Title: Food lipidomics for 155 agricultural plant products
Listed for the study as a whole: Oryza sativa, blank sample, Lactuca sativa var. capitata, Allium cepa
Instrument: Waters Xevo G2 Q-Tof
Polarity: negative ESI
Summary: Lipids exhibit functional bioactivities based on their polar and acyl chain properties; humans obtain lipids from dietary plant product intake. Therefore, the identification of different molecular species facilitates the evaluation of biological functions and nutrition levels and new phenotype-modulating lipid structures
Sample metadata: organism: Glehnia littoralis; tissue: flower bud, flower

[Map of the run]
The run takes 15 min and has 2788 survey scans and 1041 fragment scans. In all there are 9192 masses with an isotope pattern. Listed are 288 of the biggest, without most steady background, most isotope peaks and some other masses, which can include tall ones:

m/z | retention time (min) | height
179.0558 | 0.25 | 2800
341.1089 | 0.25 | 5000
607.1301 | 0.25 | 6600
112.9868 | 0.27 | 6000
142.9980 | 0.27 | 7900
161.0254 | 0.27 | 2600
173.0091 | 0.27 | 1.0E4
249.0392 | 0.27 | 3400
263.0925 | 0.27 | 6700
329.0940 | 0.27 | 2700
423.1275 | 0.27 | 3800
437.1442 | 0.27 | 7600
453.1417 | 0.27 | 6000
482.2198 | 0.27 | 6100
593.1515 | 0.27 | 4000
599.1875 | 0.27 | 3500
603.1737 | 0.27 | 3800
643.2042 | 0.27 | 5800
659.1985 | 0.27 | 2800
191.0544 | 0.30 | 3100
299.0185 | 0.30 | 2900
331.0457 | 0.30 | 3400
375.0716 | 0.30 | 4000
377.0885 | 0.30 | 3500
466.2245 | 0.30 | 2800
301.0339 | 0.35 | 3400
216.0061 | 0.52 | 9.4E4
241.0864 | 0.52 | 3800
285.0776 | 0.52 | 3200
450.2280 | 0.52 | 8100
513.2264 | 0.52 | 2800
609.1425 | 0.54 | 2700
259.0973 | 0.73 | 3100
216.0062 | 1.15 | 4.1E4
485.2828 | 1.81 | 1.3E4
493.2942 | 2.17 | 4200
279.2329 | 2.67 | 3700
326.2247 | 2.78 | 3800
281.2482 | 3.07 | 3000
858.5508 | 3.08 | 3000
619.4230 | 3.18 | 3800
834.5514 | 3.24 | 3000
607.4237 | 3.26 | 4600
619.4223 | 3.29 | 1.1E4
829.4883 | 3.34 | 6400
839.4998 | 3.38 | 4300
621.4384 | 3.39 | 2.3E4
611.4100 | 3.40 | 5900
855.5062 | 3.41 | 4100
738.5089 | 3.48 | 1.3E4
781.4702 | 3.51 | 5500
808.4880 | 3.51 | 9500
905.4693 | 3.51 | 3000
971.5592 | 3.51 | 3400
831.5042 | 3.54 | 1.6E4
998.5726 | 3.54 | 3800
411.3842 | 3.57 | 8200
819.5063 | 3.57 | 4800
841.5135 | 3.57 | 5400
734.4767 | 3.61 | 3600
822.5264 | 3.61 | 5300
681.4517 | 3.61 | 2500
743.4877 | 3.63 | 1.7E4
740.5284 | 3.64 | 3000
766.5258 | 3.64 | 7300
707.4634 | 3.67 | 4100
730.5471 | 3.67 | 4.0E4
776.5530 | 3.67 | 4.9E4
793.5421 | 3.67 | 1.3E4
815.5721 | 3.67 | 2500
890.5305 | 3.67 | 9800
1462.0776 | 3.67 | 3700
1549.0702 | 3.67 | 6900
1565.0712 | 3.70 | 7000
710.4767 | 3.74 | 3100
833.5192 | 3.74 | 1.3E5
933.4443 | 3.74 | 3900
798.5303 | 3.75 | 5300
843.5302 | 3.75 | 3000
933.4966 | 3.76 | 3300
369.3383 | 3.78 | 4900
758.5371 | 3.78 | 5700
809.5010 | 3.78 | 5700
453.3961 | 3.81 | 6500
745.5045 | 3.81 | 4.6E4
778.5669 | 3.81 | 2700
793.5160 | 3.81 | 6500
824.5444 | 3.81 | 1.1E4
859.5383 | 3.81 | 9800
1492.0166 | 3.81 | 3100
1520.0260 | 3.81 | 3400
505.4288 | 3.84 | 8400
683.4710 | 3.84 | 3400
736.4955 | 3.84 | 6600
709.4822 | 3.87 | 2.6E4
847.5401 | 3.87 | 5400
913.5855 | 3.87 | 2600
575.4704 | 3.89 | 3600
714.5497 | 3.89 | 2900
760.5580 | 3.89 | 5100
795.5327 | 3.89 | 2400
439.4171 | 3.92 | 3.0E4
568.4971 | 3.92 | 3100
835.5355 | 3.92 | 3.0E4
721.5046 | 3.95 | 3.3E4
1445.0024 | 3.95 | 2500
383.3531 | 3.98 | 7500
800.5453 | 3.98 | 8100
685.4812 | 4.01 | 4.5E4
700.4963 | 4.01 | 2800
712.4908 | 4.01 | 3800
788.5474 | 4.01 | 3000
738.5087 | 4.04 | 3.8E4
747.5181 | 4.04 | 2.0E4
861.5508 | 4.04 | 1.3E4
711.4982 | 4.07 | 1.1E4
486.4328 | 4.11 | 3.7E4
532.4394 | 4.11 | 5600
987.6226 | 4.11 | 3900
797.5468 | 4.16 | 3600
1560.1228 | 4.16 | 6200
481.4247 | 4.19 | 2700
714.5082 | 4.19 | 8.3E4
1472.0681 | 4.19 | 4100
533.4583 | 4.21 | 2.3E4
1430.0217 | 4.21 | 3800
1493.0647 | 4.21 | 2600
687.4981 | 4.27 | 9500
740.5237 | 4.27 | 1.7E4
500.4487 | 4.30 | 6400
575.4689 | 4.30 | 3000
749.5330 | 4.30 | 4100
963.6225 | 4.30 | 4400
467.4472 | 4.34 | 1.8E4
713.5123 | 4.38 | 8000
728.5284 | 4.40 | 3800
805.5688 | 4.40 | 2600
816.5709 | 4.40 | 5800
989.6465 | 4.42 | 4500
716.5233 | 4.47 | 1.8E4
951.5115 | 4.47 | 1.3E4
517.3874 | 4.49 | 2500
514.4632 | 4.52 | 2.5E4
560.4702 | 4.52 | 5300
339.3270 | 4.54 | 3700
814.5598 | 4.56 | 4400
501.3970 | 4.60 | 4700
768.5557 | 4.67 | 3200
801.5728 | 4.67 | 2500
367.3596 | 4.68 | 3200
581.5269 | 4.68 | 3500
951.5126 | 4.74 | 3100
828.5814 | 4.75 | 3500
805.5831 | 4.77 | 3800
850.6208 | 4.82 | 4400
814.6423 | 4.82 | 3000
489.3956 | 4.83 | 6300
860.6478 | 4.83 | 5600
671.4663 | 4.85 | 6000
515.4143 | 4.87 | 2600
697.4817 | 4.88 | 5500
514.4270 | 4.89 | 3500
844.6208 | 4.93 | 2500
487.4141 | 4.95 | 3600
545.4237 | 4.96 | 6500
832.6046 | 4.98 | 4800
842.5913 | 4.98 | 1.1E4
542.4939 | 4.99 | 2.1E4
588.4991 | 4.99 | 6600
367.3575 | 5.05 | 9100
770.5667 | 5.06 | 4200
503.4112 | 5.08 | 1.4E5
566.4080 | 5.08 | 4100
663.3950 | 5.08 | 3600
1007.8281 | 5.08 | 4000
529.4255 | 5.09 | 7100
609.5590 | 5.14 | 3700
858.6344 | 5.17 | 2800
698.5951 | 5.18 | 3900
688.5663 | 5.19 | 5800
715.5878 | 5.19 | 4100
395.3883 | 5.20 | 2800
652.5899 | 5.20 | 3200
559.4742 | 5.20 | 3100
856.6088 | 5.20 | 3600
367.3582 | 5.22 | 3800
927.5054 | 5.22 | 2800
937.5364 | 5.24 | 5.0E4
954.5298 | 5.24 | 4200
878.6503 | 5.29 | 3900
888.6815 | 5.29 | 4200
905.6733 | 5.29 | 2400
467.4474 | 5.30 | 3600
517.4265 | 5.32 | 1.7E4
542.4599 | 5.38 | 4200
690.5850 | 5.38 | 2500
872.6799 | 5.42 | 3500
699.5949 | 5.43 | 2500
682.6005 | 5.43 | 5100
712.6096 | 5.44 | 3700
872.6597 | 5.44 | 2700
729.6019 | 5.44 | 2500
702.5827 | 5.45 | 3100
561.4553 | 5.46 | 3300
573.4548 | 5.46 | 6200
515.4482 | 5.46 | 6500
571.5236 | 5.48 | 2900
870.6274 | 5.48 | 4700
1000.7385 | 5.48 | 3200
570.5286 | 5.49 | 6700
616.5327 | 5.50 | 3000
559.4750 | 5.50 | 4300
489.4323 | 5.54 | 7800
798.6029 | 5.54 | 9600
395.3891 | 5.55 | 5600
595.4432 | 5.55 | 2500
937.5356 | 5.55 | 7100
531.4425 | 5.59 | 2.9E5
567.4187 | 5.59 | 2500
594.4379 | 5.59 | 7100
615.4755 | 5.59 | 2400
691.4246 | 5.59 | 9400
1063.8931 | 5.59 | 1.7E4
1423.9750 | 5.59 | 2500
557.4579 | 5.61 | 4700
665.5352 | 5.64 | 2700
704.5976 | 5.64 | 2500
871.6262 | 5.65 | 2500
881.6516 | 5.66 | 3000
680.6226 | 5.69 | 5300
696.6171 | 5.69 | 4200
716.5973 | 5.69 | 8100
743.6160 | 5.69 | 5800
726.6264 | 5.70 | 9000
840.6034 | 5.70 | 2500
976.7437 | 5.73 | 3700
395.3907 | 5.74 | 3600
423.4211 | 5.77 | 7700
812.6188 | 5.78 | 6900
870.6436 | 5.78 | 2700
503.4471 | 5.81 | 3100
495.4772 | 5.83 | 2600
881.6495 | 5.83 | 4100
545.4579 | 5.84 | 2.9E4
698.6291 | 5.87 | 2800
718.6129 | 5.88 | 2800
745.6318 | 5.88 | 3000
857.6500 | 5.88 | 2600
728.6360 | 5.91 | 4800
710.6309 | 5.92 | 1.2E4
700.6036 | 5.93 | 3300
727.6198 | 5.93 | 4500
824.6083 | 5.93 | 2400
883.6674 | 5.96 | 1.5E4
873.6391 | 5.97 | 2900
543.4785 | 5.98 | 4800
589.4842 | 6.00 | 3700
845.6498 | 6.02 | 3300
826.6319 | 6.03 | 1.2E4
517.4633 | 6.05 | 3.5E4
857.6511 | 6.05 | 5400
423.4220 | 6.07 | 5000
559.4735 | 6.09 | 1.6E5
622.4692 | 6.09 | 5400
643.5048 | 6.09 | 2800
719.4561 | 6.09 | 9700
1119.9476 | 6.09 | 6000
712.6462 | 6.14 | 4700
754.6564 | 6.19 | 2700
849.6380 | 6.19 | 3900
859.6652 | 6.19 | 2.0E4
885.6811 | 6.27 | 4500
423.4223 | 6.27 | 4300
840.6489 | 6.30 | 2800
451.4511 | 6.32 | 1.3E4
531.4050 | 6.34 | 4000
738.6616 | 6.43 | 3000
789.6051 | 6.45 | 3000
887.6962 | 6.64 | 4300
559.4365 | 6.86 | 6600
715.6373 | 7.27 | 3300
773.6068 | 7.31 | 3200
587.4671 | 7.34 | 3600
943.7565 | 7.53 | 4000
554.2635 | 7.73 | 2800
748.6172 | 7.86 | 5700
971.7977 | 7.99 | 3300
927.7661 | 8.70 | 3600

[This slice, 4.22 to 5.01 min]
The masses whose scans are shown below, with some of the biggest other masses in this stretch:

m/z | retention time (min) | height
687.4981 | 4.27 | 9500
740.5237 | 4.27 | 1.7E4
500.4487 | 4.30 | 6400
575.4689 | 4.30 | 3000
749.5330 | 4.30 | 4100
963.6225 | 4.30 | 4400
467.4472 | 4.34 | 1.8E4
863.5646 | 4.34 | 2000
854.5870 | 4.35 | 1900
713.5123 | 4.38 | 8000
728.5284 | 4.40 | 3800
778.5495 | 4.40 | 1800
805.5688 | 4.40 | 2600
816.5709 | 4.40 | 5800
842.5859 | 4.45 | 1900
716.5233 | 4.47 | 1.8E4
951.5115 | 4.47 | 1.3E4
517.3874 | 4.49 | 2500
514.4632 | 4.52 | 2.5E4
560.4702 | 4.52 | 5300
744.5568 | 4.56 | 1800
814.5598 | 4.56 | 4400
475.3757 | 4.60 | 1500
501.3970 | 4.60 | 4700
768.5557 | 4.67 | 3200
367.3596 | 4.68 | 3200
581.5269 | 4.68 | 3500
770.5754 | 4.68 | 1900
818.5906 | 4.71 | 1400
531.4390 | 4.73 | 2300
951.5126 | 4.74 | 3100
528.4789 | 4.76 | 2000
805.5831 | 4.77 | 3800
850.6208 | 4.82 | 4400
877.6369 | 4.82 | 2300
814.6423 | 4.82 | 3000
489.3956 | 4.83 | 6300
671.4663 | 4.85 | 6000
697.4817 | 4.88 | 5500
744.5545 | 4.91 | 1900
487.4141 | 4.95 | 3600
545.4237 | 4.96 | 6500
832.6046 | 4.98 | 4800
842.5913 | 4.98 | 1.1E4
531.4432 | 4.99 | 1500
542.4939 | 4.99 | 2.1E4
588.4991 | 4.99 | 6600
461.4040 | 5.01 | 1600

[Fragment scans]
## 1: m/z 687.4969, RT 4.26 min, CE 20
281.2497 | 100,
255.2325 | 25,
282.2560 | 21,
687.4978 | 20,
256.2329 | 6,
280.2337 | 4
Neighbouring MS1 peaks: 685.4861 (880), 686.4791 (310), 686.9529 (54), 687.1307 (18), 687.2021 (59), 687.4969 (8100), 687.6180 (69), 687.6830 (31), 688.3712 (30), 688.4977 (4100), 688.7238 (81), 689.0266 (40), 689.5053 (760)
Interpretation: [M-H]- of C38H73O8P; a weak lead is CCCCCCC=CCCCCCCCCCC(=O)OC(COC(=O)CCCCCCCCCCCCCCC)COP(=O)(O)OC or something close to it. (p = 0.57).
Peaks: 255.2325: C16H31O2- | 281.2497: C18H33O2- | 687.4978: C38H72O8P- precursor

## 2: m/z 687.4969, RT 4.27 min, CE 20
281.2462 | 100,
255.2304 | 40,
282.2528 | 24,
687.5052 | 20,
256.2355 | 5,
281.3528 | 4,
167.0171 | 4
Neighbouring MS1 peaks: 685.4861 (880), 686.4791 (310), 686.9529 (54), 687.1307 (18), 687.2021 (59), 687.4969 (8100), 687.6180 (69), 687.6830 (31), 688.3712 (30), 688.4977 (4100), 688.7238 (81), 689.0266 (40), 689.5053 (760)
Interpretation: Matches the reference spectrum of *OCC(COP(=O)(O)OC)O* with * = 2 chains, 34:1 in total: C38H73O8P, ion [M-H]-. Sum composition; the individual chains are not resolved.
Peaks: 281.2462: C18H33O2-

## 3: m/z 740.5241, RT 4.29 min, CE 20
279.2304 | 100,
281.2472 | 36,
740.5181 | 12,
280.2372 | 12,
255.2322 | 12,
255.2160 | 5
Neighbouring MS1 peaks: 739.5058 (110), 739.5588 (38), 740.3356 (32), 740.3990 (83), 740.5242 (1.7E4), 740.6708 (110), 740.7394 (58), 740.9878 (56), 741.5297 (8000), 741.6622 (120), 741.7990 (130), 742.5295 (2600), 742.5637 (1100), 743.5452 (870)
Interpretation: Ion formula C41H75NO8P-; adduct and structure open. This scan alone may not settle the call.

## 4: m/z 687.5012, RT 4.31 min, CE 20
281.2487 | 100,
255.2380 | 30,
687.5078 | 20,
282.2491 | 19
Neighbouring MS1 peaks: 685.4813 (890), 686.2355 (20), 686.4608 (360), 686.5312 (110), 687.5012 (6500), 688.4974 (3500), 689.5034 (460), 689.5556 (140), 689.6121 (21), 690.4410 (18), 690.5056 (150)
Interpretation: [M-H]- of C38H73O8P; a weak lead is CCCCCCC=CCCCCCCCCCC(=O)OC(COC(=O)CCCCCCCCCCCCCCC)COP(=O)(O)OC or something close to it. (p = 0.58). Class: Glycerophospholipids.
Peaks: 281.2487: C18H33O2-

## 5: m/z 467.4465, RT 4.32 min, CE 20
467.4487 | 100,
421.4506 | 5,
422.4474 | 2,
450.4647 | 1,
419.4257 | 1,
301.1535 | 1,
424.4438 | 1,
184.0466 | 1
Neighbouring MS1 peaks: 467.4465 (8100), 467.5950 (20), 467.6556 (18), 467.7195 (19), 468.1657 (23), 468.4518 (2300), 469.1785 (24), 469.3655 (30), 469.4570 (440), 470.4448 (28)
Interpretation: Ion formula probably C30H59O3-. This scan alone may not settle the call.

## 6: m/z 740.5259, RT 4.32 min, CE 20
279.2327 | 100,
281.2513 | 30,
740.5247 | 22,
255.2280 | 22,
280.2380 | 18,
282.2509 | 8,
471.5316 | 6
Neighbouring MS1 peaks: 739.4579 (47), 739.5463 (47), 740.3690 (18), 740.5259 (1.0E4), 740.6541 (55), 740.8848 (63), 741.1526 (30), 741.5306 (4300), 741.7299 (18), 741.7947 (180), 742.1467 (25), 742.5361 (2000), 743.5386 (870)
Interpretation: Likely formula C41H76NO8P ([M-H]-, ion C41H75NO8P-). (p = 0.93). Class: Glycerophospholipids. This scan alone may not settle the call.
Peaks: 279.2327: C18H31O2- | 740.5247: C41H75NO8P- precursor

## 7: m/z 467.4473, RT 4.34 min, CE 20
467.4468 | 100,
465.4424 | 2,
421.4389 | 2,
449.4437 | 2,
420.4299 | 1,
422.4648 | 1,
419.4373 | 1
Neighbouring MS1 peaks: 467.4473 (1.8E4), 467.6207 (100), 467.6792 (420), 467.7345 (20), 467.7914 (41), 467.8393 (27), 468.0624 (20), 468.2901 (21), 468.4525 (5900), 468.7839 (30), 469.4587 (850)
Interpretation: Ion formula probably C30H59O3-.

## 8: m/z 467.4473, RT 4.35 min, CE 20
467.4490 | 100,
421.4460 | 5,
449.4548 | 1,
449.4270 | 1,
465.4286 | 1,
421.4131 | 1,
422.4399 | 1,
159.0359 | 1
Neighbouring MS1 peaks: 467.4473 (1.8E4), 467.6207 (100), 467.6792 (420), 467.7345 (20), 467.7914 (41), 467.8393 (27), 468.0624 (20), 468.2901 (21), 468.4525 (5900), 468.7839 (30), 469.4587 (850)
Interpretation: Ion formula probably C30H59O3-.

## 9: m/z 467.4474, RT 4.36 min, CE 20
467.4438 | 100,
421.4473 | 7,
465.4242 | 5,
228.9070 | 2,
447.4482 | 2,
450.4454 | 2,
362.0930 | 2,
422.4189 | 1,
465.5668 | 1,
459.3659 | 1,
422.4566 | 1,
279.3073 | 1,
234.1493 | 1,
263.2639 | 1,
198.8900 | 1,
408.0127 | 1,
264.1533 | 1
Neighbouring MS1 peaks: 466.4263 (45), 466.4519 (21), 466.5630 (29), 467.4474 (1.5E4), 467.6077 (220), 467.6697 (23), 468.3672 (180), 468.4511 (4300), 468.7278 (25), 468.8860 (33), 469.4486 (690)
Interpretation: Ion formula probably C30H59O3-.

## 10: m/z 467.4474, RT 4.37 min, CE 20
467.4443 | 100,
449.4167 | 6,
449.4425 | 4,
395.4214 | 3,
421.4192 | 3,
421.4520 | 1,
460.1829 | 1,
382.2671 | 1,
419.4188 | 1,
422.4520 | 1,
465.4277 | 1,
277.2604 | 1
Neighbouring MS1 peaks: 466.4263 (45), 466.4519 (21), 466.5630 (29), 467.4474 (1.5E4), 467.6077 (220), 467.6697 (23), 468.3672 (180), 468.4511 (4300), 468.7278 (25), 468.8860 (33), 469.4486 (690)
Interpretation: Ion formula probably C30H59O3-.

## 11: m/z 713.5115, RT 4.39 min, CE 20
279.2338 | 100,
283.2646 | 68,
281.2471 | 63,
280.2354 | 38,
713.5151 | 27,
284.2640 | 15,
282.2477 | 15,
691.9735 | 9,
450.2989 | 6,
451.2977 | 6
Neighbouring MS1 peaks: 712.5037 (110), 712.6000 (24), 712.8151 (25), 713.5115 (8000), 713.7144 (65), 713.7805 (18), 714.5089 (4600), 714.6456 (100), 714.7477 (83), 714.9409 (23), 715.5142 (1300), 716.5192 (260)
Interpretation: Tentative: *OCC(COP(=O)(O)OC)O* with * = 2 chains, 36:2 in total (C40H75O8P, [M-H]-).
Peaks: 279.2338: C18H31O2- | 281.2471: C18H33O2- | 283.2646: C18H35O2- | 713.5151: C40H74O8P- precursor

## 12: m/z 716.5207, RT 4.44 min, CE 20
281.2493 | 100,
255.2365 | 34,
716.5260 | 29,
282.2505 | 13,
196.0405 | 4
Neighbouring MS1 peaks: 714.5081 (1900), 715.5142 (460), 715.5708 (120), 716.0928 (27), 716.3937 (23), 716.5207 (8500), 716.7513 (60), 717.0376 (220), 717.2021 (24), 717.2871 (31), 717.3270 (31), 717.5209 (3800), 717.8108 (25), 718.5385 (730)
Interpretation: A weak lead: PE 34:1, C39H76NO8P, [M-H]-. (p = 0.53).
Peaks: 281.2493: C18H33O2- | 716.5260: C39H75NO8P- precursor

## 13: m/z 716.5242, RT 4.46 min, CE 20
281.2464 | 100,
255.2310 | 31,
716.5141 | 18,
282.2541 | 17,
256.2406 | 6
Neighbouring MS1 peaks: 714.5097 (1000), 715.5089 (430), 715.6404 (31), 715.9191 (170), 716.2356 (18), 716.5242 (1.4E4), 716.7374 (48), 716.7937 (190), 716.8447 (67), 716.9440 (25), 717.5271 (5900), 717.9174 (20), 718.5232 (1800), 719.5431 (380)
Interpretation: A weak lead: PE 34:1, C39H76NO8P, [M-H]-. (p = 0.53).
Peaks: 255.2310: C16H31O2- | 281.2464: C18H33O2-

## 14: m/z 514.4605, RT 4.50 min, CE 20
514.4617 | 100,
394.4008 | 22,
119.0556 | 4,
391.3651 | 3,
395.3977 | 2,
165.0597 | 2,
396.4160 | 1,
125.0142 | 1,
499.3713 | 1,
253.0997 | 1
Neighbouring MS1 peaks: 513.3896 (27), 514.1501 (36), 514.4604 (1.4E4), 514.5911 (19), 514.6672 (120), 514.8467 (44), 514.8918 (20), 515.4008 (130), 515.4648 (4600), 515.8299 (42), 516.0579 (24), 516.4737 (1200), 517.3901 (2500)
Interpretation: Ion formula C34H60NO2-; adduct and structure open. This scan alone may not settle the call.

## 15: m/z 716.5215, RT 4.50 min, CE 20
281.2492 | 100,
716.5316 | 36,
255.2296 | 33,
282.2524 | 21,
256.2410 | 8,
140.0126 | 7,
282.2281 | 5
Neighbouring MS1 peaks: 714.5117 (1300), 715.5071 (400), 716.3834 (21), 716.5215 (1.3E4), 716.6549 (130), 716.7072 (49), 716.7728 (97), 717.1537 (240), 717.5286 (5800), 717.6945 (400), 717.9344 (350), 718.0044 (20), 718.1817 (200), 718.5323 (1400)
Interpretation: A weak lead: PE 34:1, C39H76NO8P, [M-H]-. (p = 0.53).
Peaks: 140.0126: C2H7NO4P- | 281.2492: C18H33O2-

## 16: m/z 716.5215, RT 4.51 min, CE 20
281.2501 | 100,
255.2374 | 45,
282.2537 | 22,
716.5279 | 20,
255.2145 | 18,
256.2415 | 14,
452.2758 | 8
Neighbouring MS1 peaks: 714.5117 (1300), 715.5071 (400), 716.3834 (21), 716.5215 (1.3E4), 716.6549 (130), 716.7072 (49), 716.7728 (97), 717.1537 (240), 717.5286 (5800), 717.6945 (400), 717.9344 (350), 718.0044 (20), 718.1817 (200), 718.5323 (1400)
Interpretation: A weak lead: PE 34:1, C39H76NO8P, [M-H]-. (p = 0.52).
Peaks: 281.2501: C18H33O2- | 452.2758: C21H43NO7P- | 716.5279: C39H75NO8P- precursor

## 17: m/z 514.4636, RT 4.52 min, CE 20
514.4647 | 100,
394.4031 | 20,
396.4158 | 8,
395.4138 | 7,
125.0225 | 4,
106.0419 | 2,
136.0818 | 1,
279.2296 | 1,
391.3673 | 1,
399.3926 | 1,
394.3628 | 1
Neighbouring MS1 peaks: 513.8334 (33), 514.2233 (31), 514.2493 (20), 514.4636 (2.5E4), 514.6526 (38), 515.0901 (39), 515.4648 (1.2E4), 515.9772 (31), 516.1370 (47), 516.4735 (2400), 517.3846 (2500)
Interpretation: [M-H]- of C34H61NO2; a weak lead is N-[2-(4-hydroxyphenyl)ethyl]hexacosanamide, CCCCCCCCCCCCCCCCCCCCCCCCCC(=O)NCCc1ccc(O)cc1 or something close to it. (p = 0.66).
Peaks: 394.4031: C26H52NO- | 514.4647: C34H60NO2- precursor

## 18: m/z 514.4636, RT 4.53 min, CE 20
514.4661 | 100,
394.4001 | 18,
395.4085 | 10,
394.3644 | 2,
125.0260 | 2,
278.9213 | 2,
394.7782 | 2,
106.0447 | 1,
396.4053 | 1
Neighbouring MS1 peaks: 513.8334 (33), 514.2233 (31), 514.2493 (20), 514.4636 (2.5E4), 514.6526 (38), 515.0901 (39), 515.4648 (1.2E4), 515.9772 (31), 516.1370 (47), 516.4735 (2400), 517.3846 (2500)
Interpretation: Ion formula probably C34H60NO2-. This scan alone may not settle the call.

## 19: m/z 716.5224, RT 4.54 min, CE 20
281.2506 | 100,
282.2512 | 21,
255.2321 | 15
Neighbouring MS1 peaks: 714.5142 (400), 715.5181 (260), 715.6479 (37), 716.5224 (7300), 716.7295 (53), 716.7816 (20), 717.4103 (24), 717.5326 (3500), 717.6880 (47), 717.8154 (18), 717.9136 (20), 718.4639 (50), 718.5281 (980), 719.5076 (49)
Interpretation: Ion formula C39H75NO8P-; adduct and structure open. This scan alone may not settle the call.

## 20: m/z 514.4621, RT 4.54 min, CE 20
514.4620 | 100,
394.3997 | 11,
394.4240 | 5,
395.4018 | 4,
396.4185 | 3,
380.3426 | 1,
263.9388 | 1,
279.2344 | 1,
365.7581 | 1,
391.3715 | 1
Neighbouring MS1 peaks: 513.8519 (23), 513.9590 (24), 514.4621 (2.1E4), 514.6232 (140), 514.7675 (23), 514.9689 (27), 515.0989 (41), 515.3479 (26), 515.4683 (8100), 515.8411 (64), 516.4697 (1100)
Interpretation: Ion formula C34H60NO2-; adduct and structure open. This scan alone may not settle the call.

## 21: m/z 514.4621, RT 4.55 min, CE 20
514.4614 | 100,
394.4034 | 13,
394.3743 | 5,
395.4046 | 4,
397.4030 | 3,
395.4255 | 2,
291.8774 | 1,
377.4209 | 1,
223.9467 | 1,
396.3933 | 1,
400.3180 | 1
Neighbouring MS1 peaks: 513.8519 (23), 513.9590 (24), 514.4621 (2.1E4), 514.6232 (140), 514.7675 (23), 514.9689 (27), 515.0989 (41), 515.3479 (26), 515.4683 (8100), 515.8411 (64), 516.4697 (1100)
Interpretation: [M-H]- of C34H61NO2; probably N-[2-(4-hydroxyphenyl)ethyl]hexacosanamide, CCCCCCCCCCCCCCCCCCCCCCCCCC(=O)NCCc1ccc(O)cc1 or a near isomer. (p = 0.75).
Peaks: 394.4034: C26H52NO- | 395.4255: C27H55O- | 397.4030: C26H53O2- | 514.4614: C34H60NO2- precursor

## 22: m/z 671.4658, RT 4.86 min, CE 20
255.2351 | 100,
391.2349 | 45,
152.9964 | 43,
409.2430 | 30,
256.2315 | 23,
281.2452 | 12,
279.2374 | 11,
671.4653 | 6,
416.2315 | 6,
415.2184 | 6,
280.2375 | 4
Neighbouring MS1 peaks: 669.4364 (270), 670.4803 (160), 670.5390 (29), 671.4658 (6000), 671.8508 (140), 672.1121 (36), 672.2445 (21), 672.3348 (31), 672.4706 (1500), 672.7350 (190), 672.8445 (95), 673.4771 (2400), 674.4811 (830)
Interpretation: Ion formula probably C37H68O8P-. The call may need more than this one scan.

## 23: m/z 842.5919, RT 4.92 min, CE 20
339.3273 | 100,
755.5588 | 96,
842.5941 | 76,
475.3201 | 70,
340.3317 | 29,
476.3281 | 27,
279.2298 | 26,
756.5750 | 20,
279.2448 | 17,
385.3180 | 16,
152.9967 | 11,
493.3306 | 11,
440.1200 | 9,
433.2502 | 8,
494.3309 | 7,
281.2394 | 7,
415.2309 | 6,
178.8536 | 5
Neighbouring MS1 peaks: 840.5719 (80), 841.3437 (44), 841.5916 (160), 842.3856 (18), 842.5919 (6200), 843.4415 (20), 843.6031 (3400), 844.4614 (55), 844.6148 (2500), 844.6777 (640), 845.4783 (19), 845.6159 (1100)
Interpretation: Lipid: PS 18:2_22:0 (C46H86NO10P, [M-H]-). Double-bond positions are not determined.
Peaks: 152.9967: C3H6O5P- | 339.3273: C22H43O2- | 475.3201: C25H48O6P- | 476.3281: C28H47NO3P- | 493.3306: C25H50O7P- | 755.5588: C43H80O8P- (C3H5NO2 lost) | 842.5941: C46H85NO10P- precursor

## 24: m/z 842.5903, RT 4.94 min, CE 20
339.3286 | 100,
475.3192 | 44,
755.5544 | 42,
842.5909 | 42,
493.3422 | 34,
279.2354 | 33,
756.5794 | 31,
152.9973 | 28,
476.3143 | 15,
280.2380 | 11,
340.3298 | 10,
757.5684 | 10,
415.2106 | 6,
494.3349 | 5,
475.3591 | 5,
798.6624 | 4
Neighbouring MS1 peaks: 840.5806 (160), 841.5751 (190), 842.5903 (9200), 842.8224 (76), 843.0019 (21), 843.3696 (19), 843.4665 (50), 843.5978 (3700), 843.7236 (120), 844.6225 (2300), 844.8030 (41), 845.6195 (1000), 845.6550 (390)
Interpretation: Level 3: PS 18:2_22:0 | C46H86NO10P | [M-H]-. Chain lengths come from the fragments; sn-positions and double-bond positions are open.
Peaks: 339.3286: C22H43O2- | 475.3192: C25H48O6P- | 476.3143: C24H47NO6P- | 493.3422: C29H50O4P- | 842.5909: C46H85NO10P- precursor

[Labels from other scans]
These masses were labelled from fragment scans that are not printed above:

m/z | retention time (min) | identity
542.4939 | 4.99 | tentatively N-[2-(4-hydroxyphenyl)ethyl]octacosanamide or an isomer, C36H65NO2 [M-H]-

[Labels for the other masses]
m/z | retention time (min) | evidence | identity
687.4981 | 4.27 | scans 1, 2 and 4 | tentatively CCCCCCC=CCCCCCCCCCC(=O)OC(COC(=O)CCCCCCCCCCCCCCC)COP(=O)(O)OC or an isomer, C38H73O8P [M-H]-
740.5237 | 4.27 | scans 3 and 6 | probably C41H76NO8P [M-H]-
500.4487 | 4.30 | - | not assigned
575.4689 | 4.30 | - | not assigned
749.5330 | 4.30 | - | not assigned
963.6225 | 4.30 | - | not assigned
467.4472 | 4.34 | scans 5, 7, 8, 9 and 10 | tentatively C30H59O3-
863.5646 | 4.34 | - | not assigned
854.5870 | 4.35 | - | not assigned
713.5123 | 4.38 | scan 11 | probably C40H75O8P [M-H]-
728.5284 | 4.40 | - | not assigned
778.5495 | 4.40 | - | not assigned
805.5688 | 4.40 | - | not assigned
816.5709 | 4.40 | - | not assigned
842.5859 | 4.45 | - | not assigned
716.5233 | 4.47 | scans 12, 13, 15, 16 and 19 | tentatively PE 34:1, C39H76NO8P [M-H]-
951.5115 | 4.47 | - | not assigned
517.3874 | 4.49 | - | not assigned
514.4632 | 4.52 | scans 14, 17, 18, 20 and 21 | likely N-[2-(4-hydroxyphenyl)ethyl]hexacosanamide or an isomer, C34H61NO2 [M-H]-
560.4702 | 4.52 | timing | probably [M+HCOO]- of the molecule that gives 514.4632 (likely N-[2-(4-hydroxyphenyl)ethyl]hexacosanamide or an isomer)
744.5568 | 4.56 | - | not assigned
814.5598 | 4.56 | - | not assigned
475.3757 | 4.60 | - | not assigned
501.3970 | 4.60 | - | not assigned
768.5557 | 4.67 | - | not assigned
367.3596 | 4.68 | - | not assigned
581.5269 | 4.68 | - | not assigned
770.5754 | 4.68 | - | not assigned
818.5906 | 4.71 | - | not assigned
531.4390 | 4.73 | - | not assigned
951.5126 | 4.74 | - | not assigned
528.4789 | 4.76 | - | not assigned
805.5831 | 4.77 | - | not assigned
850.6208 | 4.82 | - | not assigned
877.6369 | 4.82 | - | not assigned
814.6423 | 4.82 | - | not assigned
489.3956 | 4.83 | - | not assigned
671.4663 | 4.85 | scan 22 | tentatively C37H68O8P-
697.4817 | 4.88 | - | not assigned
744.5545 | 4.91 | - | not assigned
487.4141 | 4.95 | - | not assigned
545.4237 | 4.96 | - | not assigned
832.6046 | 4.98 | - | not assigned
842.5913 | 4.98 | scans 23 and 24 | PS 18:2_22:0, C46H86NO10P [M-H]-
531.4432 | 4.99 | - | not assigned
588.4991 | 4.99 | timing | probably [M+HCOO]- of the molecule that gives 542.4939 (tentatively N-[2-(4-hydroxyphenyl)ethyl]octacosanamide or an isomer)
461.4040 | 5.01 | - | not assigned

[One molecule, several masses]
- At 4.52 min, 2 masses probably come from one molecule, likely N-[2-(4-hydroxyphenyl)ethyl]hexacosanamide or an isomer (C34H61NO2): 514.4632 [M-H]- and 560.4702 [M+HCOO]-.
- At 4.99 min, 2 masses probably come from one molecule, tentatively N-[2-(4-hydroxyphenyl)ethyl]octacosanamide or an isomer (C36H65NO2): 542.4939 [M-H]- and 588.4991 [M+HCOO]-.